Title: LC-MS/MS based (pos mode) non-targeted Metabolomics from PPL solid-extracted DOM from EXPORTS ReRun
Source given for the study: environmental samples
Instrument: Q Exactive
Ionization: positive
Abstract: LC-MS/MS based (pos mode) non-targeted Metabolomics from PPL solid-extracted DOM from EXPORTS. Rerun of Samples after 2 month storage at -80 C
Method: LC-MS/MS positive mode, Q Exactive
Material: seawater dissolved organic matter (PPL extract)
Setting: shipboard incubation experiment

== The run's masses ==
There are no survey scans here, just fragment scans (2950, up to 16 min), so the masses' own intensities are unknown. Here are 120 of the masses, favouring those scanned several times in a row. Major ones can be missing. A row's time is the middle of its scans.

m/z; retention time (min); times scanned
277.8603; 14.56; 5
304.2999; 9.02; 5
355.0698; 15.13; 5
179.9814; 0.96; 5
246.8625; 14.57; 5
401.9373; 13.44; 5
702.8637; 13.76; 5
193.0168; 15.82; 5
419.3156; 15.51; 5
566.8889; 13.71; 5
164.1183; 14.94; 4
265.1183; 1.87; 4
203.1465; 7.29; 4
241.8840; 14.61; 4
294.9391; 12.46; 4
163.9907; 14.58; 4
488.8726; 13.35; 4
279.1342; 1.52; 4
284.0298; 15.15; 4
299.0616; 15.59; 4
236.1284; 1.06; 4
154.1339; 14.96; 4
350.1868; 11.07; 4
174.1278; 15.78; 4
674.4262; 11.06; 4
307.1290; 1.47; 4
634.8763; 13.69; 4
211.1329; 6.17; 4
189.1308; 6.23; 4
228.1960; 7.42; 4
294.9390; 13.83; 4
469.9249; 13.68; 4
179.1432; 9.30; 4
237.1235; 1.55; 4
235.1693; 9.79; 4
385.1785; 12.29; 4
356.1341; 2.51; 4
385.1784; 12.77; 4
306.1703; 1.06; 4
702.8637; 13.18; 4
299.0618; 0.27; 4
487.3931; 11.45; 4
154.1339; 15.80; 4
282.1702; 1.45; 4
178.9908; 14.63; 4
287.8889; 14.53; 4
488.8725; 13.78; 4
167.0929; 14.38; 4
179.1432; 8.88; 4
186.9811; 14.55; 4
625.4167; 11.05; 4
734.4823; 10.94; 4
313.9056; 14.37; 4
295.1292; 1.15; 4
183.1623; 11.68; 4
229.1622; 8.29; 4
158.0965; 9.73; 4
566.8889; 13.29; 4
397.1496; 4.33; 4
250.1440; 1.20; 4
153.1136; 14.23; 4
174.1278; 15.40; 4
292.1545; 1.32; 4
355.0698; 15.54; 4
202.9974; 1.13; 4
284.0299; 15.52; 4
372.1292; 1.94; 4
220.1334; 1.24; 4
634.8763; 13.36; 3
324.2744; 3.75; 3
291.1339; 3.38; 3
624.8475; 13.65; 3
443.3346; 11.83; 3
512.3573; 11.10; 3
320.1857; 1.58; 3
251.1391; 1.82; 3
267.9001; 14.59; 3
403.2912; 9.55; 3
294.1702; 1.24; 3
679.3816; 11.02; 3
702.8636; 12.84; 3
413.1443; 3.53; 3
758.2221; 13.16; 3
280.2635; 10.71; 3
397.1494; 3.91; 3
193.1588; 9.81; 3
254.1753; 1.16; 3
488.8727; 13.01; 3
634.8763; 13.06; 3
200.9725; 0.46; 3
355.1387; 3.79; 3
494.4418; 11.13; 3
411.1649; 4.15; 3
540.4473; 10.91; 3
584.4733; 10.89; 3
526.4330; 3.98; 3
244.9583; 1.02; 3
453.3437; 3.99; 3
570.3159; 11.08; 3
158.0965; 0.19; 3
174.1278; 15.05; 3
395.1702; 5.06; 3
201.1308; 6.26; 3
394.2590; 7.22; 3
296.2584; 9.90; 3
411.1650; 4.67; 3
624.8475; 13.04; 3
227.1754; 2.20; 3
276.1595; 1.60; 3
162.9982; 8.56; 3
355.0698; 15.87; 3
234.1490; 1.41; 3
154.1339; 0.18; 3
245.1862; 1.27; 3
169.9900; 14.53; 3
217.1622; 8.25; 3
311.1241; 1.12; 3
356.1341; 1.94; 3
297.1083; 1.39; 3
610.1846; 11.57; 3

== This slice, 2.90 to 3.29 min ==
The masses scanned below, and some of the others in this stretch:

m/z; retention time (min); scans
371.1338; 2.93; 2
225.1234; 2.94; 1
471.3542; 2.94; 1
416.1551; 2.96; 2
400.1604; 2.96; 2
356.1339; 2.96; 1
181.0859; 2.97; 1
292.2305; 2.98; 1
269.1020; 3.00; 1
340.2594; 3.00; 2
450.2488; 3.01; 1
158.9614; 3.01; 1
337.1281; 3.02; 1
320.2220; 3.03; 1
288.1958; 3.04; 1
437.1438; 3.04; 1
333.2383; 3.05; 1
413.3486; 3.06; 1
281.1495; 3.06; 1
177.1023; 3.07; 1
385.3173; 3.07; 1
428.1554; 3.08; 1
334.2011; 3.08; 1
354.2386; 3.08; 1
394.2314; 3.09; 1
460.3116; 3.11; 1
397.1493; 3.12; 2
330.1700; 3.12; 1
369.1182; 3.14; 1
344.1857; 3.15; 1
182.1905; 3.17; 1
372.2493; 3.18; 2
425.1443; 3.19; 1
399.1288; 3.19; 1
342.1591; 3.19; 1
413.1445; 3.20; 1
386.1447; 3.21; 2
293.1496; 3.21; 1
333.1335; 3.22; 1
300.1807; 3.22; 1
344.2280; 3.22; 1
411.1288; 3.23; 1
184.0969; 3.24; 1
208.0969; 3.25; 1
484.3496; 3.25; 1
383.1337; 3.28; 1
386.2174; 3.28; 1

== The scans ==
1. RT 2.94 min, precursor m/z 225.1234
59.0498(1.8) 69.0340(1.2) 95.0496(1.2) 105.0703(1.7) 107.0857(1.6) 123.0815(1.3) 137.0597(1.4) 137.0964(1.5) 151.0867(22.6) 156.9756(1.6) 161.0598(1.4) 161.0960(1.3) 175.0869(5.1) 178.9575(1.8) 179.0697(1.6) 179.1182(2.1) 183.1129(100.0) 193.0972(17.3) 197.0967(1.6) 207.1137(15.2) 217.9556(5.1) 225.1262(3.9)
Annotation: Likely formula C11H16N2O3 ([M+H]+, ion C11H17N2O3+). Estimated probability 0.87.
Peaks:
  m/z 151.0867 C8H11N2O+ (loss of C3H6O2)
  m/z 175.0869 C10H11N2O+
  m/z 183.1129 C9H15N2O2+ (loss of C2H2O)
  m/z 193.0972 C10H13N2O2+ (loss of CH4O)
  m/z 207.1137 C11H15N2O2+ (loss of H2O)
  m/z 225.1262 C11H17N2O3+ (precursor)

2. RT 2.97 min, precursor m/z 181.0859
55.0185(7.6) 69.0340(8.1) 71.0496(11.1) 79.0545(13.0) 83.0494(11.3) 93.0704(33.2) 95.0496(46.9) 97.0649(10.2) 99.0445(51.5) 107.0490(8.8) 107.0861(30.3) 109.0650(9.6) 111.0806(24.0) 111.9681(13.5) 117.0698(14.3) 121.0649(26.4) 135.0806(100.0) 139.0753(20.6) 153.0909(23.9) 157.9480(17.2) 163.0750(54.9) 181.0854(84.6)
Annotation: The ion is C10H13O3+. Estimated probability 1.00.
Peaks:
  m/z 55.0185 C3H3O+
  m/z 69.0340 C4H5O+
  m/z 71.0496 C4H7O+
  m/z 79.0545 C6H7+
  m/z 83.0494 C5H7O+ (loss of C5H6O2)
  m/z 93.0704 C7H9+ (loss of C3H4O3)
  m/z 95.0496 C6H7O+ (loss of C4H6O2)
  m/z 97.0649 C6H9O+ (loss of C4H4O2)
  m/z 99.0445 C5H7O2+ (loss of C5H6O)
  m/z 107.0490 C7H7O+ (loss of C3H6O2)
  m/z 107.0861 C8H11+ (loss of C2H2O3)
  m/z 109.0650 C7H9O+ (loss of C3H4O2)
  m/z 111.0806 C7H11O+ (loss of C3H2O2)
  m/z 117.0698 C9H9+ (loss of CH2O2 + H2O)
  m/z 121.0649 C8H9O+ (loss of C2H4O2)
  m/z 135.0806 C9H11O+ (loss of CH2O2)
  m/z 139.0753 C8H11O2+ (loss of C2H2O)
  m/z 153.0909 C9H13O2+ (loss of CO)
  m/z 163.0750 C10H11O2+ (loss of H2O)
  m/z 181.0854 C10H13O3+ (precursor)

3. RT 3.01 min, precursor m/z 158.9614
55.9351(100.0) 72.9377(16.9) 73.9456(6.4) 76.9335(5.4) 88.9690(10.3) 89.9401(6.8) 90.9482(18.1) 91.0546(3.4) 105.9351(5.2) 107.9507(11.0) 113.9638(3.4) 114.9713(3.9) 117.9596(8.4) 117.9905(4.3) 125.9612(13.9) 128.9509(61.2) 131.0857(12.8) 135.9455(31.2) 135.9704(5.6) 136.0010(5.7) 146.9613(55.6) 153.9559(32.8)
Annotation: Reads as salt cluster ion. Estimated probability 0.80.

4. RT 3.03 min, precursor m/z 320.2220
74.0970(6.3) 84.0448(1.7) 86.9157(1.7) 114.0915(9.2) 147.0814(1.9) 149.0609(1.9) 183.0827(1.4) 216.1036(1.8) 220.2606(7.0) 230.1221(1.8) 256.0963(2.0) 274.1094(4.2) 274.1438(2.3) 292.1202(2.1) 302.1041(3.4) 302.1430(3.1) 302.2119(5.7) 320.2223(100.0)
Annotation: Likely formula C19H29NO3 ([M+H]+, ion C19H30NO3+).

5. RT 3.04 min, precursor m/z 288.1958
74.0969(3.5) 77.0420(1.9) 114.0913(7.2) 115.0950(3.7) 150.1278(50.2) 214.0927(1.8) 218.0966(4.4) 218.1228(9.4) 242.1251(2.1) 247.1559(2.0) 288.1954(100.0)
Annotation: The ion is C18H26NO2+. A better scan would help confirm this. Estimated probability 0.97.
Peaks:
  m/z 74.0969 C4H12N+
  m/z 114.0913 C6H12NO+
  m/z 150.1278 C10H16N+
  m/z 288.1954 C18H26NO2+ (precursor)

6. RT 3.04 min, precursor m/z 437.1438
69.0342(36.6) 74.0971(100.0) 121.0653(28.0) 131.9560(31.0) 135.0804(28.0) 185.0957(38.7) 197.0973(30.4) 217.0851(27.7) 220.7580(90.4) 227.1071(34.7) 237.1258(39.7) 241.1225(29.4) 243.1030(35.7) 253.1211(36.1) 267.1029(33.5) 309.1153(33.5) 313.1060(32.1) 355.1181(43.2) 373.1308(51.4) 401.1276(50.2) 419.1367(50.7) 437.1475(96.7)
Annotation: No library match. No confident formula. By mass alone: 135.0804 C9H11O+, 121.0653 C8H9O+, 74.0971 C4H12N+.

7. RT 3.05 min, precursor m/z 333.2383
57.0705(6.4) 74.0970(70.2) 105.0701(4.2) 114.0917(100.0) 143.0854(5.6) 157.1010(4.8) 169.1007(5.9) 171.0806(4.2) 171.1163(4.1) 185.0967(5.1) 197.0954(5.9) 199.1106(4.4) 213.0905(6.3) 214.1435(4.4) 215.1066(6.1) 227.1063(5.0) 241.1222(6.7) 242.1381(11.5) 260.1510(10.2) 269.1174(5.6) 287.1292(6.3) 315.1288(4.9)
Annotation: Likely formula C16H29NO5 ([M+NH4]+, ion C16H33N2O5+). A better scan would help confirm this. Estimated probability 0.81.
Peaks:
  m/z 57.0705 C4H9+
  m/z 74.0970 C4H12N+
  m/z 105.0701 C8H9+
  m/z 114.0917 C6H12NO+
  m/z 143.0854 C11H11+
  m/z 157.1010 C12H13+
  m/z 169.1007 C13H13+
  m/z 171.0806 C12H11O+
  m/z 171.1163 C13H15+
  m/z 214.1435 C11H20NO3+

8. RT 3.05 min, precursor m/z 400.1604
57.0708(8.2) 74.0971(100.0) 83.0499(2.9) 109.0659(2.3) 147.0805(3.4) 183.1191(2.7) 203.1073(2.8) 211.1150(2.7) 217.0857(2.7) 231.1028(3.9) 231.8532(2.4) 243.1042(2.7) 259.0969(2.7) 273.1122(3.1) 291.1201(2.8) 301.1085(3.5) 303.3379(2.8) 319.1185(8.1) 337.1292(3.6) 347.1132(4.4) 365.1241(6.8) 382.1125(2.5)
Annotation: Best ion formula, uncertain: C18H26NO9+. Estimated probability 0.73.
Peaks:
  m/z 57.0708 C4H9+
  m/z 74.0971 C4H12N+
  m/z 319.1185 C17H19O6+
  m/z 347.1132 C18H19O7+ (loss of 2 H2O + NH3)
  m/z 365.1241 C18H21O8+ (loss of H2O + NH3)

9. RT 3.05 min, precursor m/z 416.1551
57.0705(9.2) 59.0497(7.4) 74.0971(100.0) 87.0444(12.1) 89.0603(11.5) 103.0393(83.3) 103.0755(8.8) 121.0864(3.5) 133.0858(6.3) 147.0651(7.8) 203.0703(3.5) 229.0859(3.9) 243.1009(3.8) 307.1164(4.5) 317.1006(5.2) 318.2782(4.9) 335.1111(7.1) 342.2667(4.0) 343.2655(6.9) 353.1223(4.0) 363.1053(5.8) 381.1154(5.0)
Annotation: Best ion formula, uncertain: C18H26NO10+. Estimated probability 0.53.
Peaks:
  m/z 57.0705 C4H9+
  m/z 59.0497 C3H7O+
  m/z 87.0444 C4H7O2+
  m/z 89.0603 C4H9O2+
  m/z 103.0393 C4H7O3+
  m/z 103.0755 C5H11O2+
  m/z 133.0858 C6H13O3+
  m/z 147.0651 C6H11O4+

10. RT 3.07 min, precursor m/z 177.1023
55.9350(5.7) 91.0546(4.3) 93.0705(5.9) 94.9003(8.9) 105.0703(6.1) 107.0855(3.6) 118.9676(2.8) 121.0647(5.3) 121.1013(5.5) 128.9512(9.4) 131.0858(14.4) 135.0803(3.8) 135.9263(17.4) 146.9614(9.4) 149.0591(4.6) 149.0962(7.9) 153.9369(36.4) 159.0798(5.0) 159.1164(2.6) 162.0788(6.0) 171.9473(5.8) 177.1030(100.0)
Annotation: Best ion formula, uncertain: C10H13N2O+.

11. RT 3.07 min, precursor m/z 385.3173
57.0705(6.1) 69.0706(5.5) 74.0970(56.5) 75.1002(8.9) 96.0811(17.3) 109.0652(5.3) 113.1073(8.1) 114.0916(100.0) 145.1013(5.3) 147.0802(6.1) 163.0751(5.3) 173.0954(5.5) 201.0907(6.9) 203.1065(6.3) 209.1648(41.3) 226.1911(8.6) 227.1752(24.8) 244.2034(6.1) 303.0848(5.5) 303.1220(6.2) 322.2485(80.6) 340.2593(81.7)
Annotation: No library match. No confident formula. Precursor loses C2H7N to 340.2593. By mass alone: 145.1013 C11H13+, 114.0916 C6H12NO+, 113.1073 C6H13N2+, 109.0652 C7H9O+, 96.0811 C6H10N+, 74.0970 C4H12N+.

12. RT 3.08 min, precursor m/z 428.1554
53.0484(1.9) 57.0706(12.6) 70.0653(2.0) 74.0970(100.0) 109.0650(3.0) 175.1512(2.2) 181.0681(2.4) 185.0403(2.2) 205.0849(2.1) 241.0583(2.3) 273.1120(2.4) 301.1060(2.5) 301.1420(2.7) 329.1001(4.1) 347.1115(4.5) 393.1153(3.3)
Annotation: Best ion formula, uncertain: C19H26NO10+. Another ion of the same compound would help confirm this. Estimated probability 0.81.
Peaks:
  m/z 57.0706 C4H9+

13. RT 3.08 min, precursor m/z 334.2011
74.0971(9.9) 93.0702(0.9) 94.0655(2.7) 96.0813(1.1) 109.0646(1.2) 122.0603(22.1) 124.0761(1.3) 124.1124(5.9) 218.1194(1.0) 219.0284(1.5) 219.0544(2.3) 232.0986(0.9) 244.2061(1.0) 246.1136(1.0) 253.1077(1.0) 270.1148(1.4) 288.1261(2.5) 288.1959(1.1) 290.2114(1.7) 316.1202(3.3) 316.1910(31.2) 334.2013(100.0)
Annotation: Likely formula C19H27NO4 ([M+H]+, ion C19H28NO4+). Estimated probability 0.75.
Peaks:
  m/z 74.0971 C4H12N+
  m/z 94.0655 C6H8N+
  m/z 122.0603 C7H8NO+
  m/z 124.0761 C7H10NO+
  m/z 124.1124 C8H14N+
  m/z 290.2114 C18H28NO2+ (loss of CO2)
  m/z 316.1910 C19H26NO3+ (loss of H2O)
  m/z 334.2013 C19H28NO4+ (precursor)

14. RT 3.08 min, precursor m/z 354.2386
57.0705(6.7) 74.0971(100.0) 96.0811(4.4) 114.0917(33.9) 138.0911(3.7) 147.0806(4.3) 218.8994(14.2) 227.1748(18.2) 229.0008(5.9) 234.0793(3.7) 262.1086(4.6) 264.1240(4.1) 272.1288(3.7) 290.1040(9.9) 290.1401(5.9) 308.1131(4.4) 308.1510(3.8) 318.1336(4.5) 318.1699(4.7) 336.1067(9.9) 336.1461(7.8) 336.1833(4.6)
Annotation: The ion is C18H32N3O4+. A better scan would help confirm this. Estimated probability 0.94.
Peaks:
  m/z 57.0705 C4H9+
  m/z 74.0971 C4H12N+
  m/z 96.0811 C6H10N+
  m/z 114.0917 C6H12NO+
  m/z 147.0806 C10H11O+
Candidates for C18H31N3O4 [M+H]+, with the chance of each:
  O=C1CCCCCNC(=O)CCCCC(=O)NC(=O)CCCCCN1 (in silico): 14%
  not listed: 86%

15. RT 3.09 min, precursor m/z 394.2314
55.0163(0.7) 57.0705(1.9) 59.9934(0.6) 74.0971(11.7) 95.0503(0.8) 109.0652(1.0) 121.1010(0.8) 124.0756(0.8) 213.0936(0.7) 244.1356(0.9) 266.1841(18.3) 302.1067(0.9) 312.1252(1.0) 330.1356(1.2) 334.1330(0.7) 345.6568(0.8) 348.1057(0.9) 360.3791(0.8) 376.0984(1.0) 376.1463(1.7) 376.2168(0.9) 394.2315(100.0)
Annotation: Best ion formula, uncertain: C18H33N3NaO5+. Estimated probability 0.53.
Peaks:
  m/z 57.0705 C4H9+
  m/z 74.0971 C4H12N+
  m/z 95.0503 C6H7O+
  m/z 109.0652 C7H9O+
  m/z 121.1010 C9H13+
  m/z 124.0756 C7H10NO+
  m/z 266.1841 C12H25N3NaO2+
  m/z 394.2315 C18H33N3NaO5+ (precursor)

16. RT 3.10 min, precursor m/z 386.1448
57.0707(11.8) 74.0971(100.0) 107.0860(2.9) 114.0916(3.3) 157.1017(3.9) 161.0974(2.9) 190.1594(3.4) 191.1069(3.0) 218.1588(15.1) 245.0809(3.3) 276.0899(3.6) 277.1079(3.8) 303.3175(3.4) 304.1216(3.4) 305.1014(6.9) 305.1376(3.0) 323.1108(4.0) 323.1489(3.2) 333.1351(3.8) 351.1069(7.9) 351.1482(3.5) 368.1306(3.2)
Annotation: Best ion formula, uncertain: C17H24NO9+. A better scan would help confirm this. Estimated probability 0.87.
Peaks:
  m/z 57.0707 C4H9+

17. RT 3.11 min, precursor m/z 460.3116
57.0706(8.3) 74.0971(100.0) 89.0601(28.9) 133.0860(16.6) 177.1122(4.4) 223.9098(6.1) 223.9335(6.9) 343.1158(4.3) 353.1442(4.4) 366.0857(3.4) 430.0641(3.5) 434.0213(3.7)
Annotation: Best ion formula, uncertain: C20H46NO10+. Estimated probability 0.57.
Peaks:
  m/z 57.0706 C4H9+
  m/z 89.0601 C4H9O2+
  m/z 133.0860 C6H13O3+
  m/z 177.1122 C8H17O4+

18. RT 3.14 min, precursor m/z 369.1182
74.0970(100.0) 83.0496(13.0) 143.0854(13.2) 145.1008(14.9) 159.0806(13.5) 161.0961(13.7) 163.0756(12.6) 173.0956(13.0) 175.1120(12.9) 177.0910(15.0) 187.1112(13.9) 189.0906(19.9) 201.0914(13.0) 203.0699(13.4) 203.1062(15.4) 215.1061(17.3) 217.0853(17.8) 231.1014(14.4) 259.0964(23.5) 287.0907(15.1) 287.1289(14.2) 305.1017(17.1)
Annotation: Likely formula C17H20O9 ([M+H]+, ion C17H21O9+). Estimated probability 0.83.
Peaks:
  m/z 83.0496 C5H7O+
  m/z 143.0854 C11H11+
  m/z 145.1008 C11H13+
  m/z 159.0806 C11H11O+
  m/z 161.0961 C11H13O+
  m/z 163.0756 C10H11O2+
  m/z 173.0956 C12H13O+
  m/z 175.1120 C12H15O+
  m/z 177.0910 C11H13O2+
  m/z 189.0906 C12H13O2+
  m/z 201.0914 C13H13O2+
  m/z 203.0699 C12H11O3+
  m/z 203.1062 C13H15O2+
  m/z 231.1014 C14H15O3+
  m/z 259.0964 C15H15O4+

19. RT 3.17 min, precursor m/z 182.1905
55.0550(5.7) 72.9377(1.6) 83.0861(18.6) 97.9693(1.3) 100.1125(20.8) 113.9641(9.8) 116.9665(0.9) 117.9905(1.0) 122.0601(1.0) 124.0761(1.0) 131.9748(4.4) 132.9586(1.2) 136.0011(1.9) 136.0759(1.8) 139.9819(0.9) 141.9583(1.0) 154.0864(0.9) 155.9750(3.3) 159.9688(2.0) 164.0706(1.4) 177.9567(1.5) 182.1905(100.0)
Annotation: The ion is C12H24N+. A better scan would help confirm this. Estimated probability 0.98.
Peaks:
  m/z 55.0550 C4H7+
  m/z 83.0861 C6H11+ (loss of C6H13N)
  m/z 100.1125 C6H14N+ (loss of C6H10)
  m/z 182.1905 C12H24N+ (precursor)

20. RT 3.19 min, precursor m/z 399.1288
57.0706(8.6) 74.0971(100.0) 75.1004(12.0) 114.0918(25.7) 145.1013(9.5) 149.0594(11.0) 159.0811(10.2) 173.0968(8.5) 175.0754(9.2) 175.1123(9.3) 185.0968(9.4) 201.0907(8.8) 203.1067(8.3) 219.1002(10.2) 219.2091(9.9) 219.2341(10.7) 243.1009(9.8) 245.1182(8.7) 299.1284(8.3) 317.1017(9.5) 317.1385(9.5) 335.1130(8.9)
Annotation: Best ion formula, uncertain: C18H23O10+. A better scan would help confirm this. Some main peaks are unassigned, so the spectrum may be mixed.

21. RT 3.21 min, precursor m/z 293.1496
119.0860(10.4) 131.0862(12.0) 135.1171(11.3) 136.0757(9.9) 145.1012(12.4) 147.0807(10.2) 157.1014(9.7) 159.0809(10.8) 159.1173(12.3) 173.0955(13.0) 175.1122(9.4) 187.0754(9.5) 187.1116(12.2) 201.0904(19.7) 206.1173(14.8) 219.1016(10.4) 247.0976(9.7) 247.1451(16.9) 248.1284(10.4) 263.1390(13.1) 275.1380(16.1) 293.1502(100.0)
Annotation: Best ion formula, uncertain: C15H21N2O4+. A better scan would help confirm this. Estimated probability 0.82.
Peaks:
  m/z 119.0860 C9H11+
  m/z 131.0862 C10H11+
  m/z 135.1171 C10H15+
  m/z 136.0757 C8H10NO+
  m/z 145.1012 C11H13+
  m/z 147.0807 C10H11O+
  m/z 157.1014 C12H13+
  m/z 159.0809 C11H11O+
  m/z 159.1173 C12H15+
  m/z 175.1122 C12H15O+
  m/z 187.0754 C12H11O2+
  m/z 187.1116 C13H15O+
  m/z 206.1173 C12H16NO2+ (loss of C3H5NO2)
  m/z 219.1016 C13H15O3+ (loss of C2H6N2O)
  m/z 247.0976 C14H15O4+ (loss of CH6N2)
  m/z 247.1451 C14H19N2O2+ (loss of CH2O2)
  m/z 248.1284 C14H18NO3+ (loss of CH3NO)
  m/z 263.1390 C14H19N2O3+ (loss of CH2O)
  m/z 293.1502 C15H21N2O4+ (precursor)

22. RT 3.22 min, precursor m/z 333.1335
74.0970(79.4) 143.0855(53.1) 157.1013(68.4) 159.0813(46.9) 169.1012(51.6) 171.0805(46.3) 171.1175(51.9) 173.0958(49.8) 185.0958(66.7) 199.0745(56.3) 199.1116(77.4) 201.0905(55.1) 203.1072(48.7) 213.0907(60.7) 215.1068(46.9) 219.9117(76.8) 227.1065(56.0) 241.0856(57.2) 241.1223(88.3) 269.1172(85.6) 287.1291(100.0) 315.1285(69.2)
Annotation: Likely formula C18H20O6 ([M+H]+, ion C18H21O6+). Estimated probability 0.78.
Peaks:
  m/z 143.0855 C11H11+
  m/z 157.1013 C12H13+
  m/z 159.0813 C11H11O+
  m/z 169.1012 C13H13+
  m/z 171.0805 C12H11O+
  m/z 171.1175 C13H15+
  m/z 173.0958 C12H13O+
  m/z 185.0958 C13H13O+
  m/z 199.1116 C14H15O+
  m/z 203.1072 C13H15O2+
  m/z 213.0907 C14H13O2+
  m/z 215.1068 C14H15O2+
  m/z 227.1065 C15H15O2+
  m/z 241.1223 C16H17O2+ (loss of C2H4O4)
  m/z 269.1172 C17H17O3+ (loss of CH2O2 + H2O)
  m/z 287.1291 C17H19O4+ (loss of CH2O2)

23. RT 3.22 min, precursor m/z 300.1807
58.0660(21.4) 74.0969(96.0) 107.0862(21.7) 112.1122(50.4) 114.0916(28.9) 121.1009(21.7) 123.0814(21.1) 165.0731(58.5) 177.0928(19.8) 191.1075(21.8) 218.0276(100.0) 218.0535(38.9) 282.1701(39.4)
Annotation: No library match. No confident formula. Precursor loses H2O to 282.1701. By mass alone: 114.0916 C6H12NO+, 112.1122 C7H14N+, 107.0862 C8H11+, 74.0969 C4H12N+.

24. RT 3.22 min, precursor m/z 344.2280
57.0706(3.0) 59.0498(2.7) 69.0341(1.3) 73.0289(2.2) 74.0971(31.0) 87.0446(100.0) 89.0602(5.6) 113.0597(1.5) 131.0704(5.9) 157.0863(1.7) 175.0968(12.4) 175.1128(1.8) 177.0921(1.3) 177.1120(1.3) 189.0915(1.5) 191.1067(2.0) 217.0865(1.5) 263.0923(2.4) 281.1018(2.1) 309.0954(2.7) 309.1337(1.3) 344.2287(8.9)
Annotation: Best ion formula, uncertain: C14H34NO8+. Estimated probability 0.65.
Peaks:
  m/z 87.0446 C4H7O2+
  m/z 89.0602 C4H9O2+
  m/z 131.0704 C6H11O3+
  m/z 175.0968 C8H15O4+
  m/z 344.2287 C14H34NO8+ (precursor)

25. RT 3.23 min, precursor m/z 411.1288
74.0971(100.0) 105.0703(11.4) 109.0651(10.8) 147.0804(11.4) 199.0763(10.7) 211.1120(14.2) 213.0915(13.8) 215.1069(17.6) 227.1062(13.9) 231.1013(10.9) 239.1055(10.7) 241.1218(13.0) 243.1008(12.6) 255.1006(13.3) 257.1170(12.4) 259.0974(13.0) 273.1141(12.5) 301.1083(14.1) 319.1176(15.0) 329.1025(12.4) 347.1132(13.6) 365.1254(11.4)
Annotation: Best ion formula, uncertain: C19H23O10+. Estimated probability 0.77.
Peaks:
  m/z 105.0703 C8H9+
  m/z 109.0651 C7H9O+
  m/z 147.0804 C10H11O+
  m/z 199.0763 C13H11O2+
  m/z 211.1120 C15H15O+
  m/z 213.0915 C14H13O2+
  m/z 215.1069 C14H15O2+
  m/z 231.1013 C14H15O3+
  m/z 257.1170 C16H17O3+
  m/z 259.0974 C15H15O4+
  m/z 301.1083 C17H17O5+
  m/z 319.1176 C17H19O6+ (loss of C2H4O4)
  m/z 329.1025 C18H17O6+
  m/z 347.1132 C18H19O7+ (loss of CH2O2 + H2O)

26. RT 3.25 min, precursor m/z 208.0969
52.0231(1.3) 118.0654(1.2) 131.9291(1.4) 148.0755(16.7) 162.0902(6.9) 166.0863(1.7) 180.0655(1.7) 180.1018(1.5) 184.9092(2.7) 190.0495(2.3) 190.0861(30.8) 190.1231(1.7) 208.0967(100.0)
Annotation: The ion is C11H14NO3+. Estimated probability 1.00.
Peaks:
  m/z 148.0755 C9H10NO+ (loss of C2H4O2)
  m/z 166.0863 C9H12NO2+ (loss of C2H2O)
  m/z 180.0655 C9H10NO3+ (loss of C2H4)
  m/z 180.1018 C10H14NO2+ (loss of CO)
  m/z 190.0861 C11H12NO2+ (loss of H2O)
  m/z 208.0967 C11H14NO3+ (precursor)

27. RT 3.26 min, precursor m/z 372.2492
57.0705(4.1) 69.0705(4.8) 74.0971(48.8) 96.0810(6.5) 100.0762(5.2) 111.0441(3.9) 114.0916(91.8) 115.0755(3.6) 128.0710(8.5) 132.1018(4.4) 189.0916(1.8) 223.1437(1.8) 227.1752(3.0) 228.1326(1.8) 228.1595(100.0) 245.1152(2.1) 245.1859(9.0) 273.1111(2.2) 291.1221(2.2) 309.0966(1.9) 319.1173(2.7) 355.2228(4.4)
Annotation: Likely formula C18H33N3O5 ([M+H]+, ion C18H34N3O5+). Estimated probability 0.75.
Peaks:
  m/z 57.0705 C4H9+
  m/z 69.0705 C5H9+
  m/z 74.0971 C4H12N+
  m/z 96.0810 C6H10N+
  m/z 100.0762 C5H10NO+
  m/z 114.0916 C6H12NO+
  m/z 128.0710 C6H10NO2+
  m/z 132.1018 C6H14NO2+
  m/z 228.1595 C12H22NO3+
  m/z 245.1859 C12H25N2O3+
  m/z 355.2228 C18H31N2O5+ (loss of NH3)

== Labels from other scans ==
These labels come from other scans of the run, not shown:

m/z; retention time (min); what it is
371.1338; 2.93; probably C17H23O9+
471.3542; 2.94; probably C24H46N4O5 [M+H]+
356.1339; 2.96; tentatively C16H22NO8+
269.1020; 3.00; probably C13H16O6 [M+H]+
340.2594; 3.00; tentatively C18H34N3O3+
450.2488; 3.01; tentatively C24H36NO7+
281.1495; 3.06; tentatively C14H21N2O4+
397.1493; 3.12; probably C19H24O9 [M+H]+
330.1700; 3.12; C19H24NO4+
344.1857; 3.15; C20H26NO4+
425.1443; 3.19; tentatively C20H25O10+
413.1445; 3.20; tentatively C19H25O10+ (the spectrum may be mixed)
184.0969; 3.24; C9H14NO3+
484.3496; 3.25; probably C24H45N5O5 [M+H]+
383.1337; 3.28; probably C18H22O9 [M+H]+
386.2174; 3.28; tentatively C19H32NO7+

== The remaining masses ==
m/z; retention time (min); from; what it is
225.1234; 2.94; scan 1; probably C11H16N2O3 [M+H]+
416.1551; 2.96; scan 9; tentatively C18H26NO10+
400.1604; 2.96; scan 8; tentatively C18H26NO9+
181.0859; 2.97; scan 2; C10H13O3+
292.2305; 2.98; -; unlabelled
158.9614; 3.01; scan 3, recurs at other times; probably a salt cluster ion (perhaps background, or a peak's tail)
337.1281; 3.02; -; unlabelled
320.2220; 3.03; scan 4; probably C19H29NO3 [M+H]+
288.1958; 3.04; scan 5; probably C18H26NO2+
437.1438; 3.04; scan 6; unlabelled
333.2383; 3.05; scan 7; probably C16H29NO5 [M+NH4]+
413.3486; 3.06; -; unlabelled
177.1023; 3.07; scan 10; tentatively C10H13N2O+
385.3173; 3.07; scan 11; unlabelled
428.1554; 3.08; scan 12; tentatively C19H26NO10+
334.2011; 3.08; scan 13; probably C19H27NO4 [M+H]+
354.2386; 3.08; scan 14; probably C18H32N3O4+
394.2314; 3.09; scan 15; tentatively C18H33N3NaO5+
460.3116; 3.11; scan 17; tentatively C20H46NO10+, in a PEG-type series, so probably a contaminant
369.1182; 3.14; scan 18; probably C17H20O9 [M+H]+
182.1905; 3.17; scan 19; probably C12H24N+
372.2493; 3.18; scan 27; probably C18H33N3O5 [M+H]+
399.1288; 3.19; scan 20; tentatively C18H23O10+ (the spectrum may be mixed)
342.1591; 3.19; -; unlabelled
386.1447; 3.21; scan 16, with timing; probably [M+NH4]+ of the molecule that gives 369.1182 (C17H20O9)
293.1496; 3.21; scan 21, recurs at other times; tentatively C15H21N2O4+ (perhaps background, or a peak's tail)
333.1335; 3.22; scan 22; probably C18H20O6 [M+H]+
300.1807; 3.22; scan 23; unlabelled
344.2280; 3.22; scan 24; tentatively C14H34NO8+
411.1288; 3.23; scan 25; tentatively C19H23O10+
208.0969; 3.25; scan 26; C11H14NO3+

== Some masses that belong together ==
- At 3.14 min, 2 masses probably come from one molecule, C17H20O9: 369.1182 [M+H]+ and 386.1447 [M+NH4]+.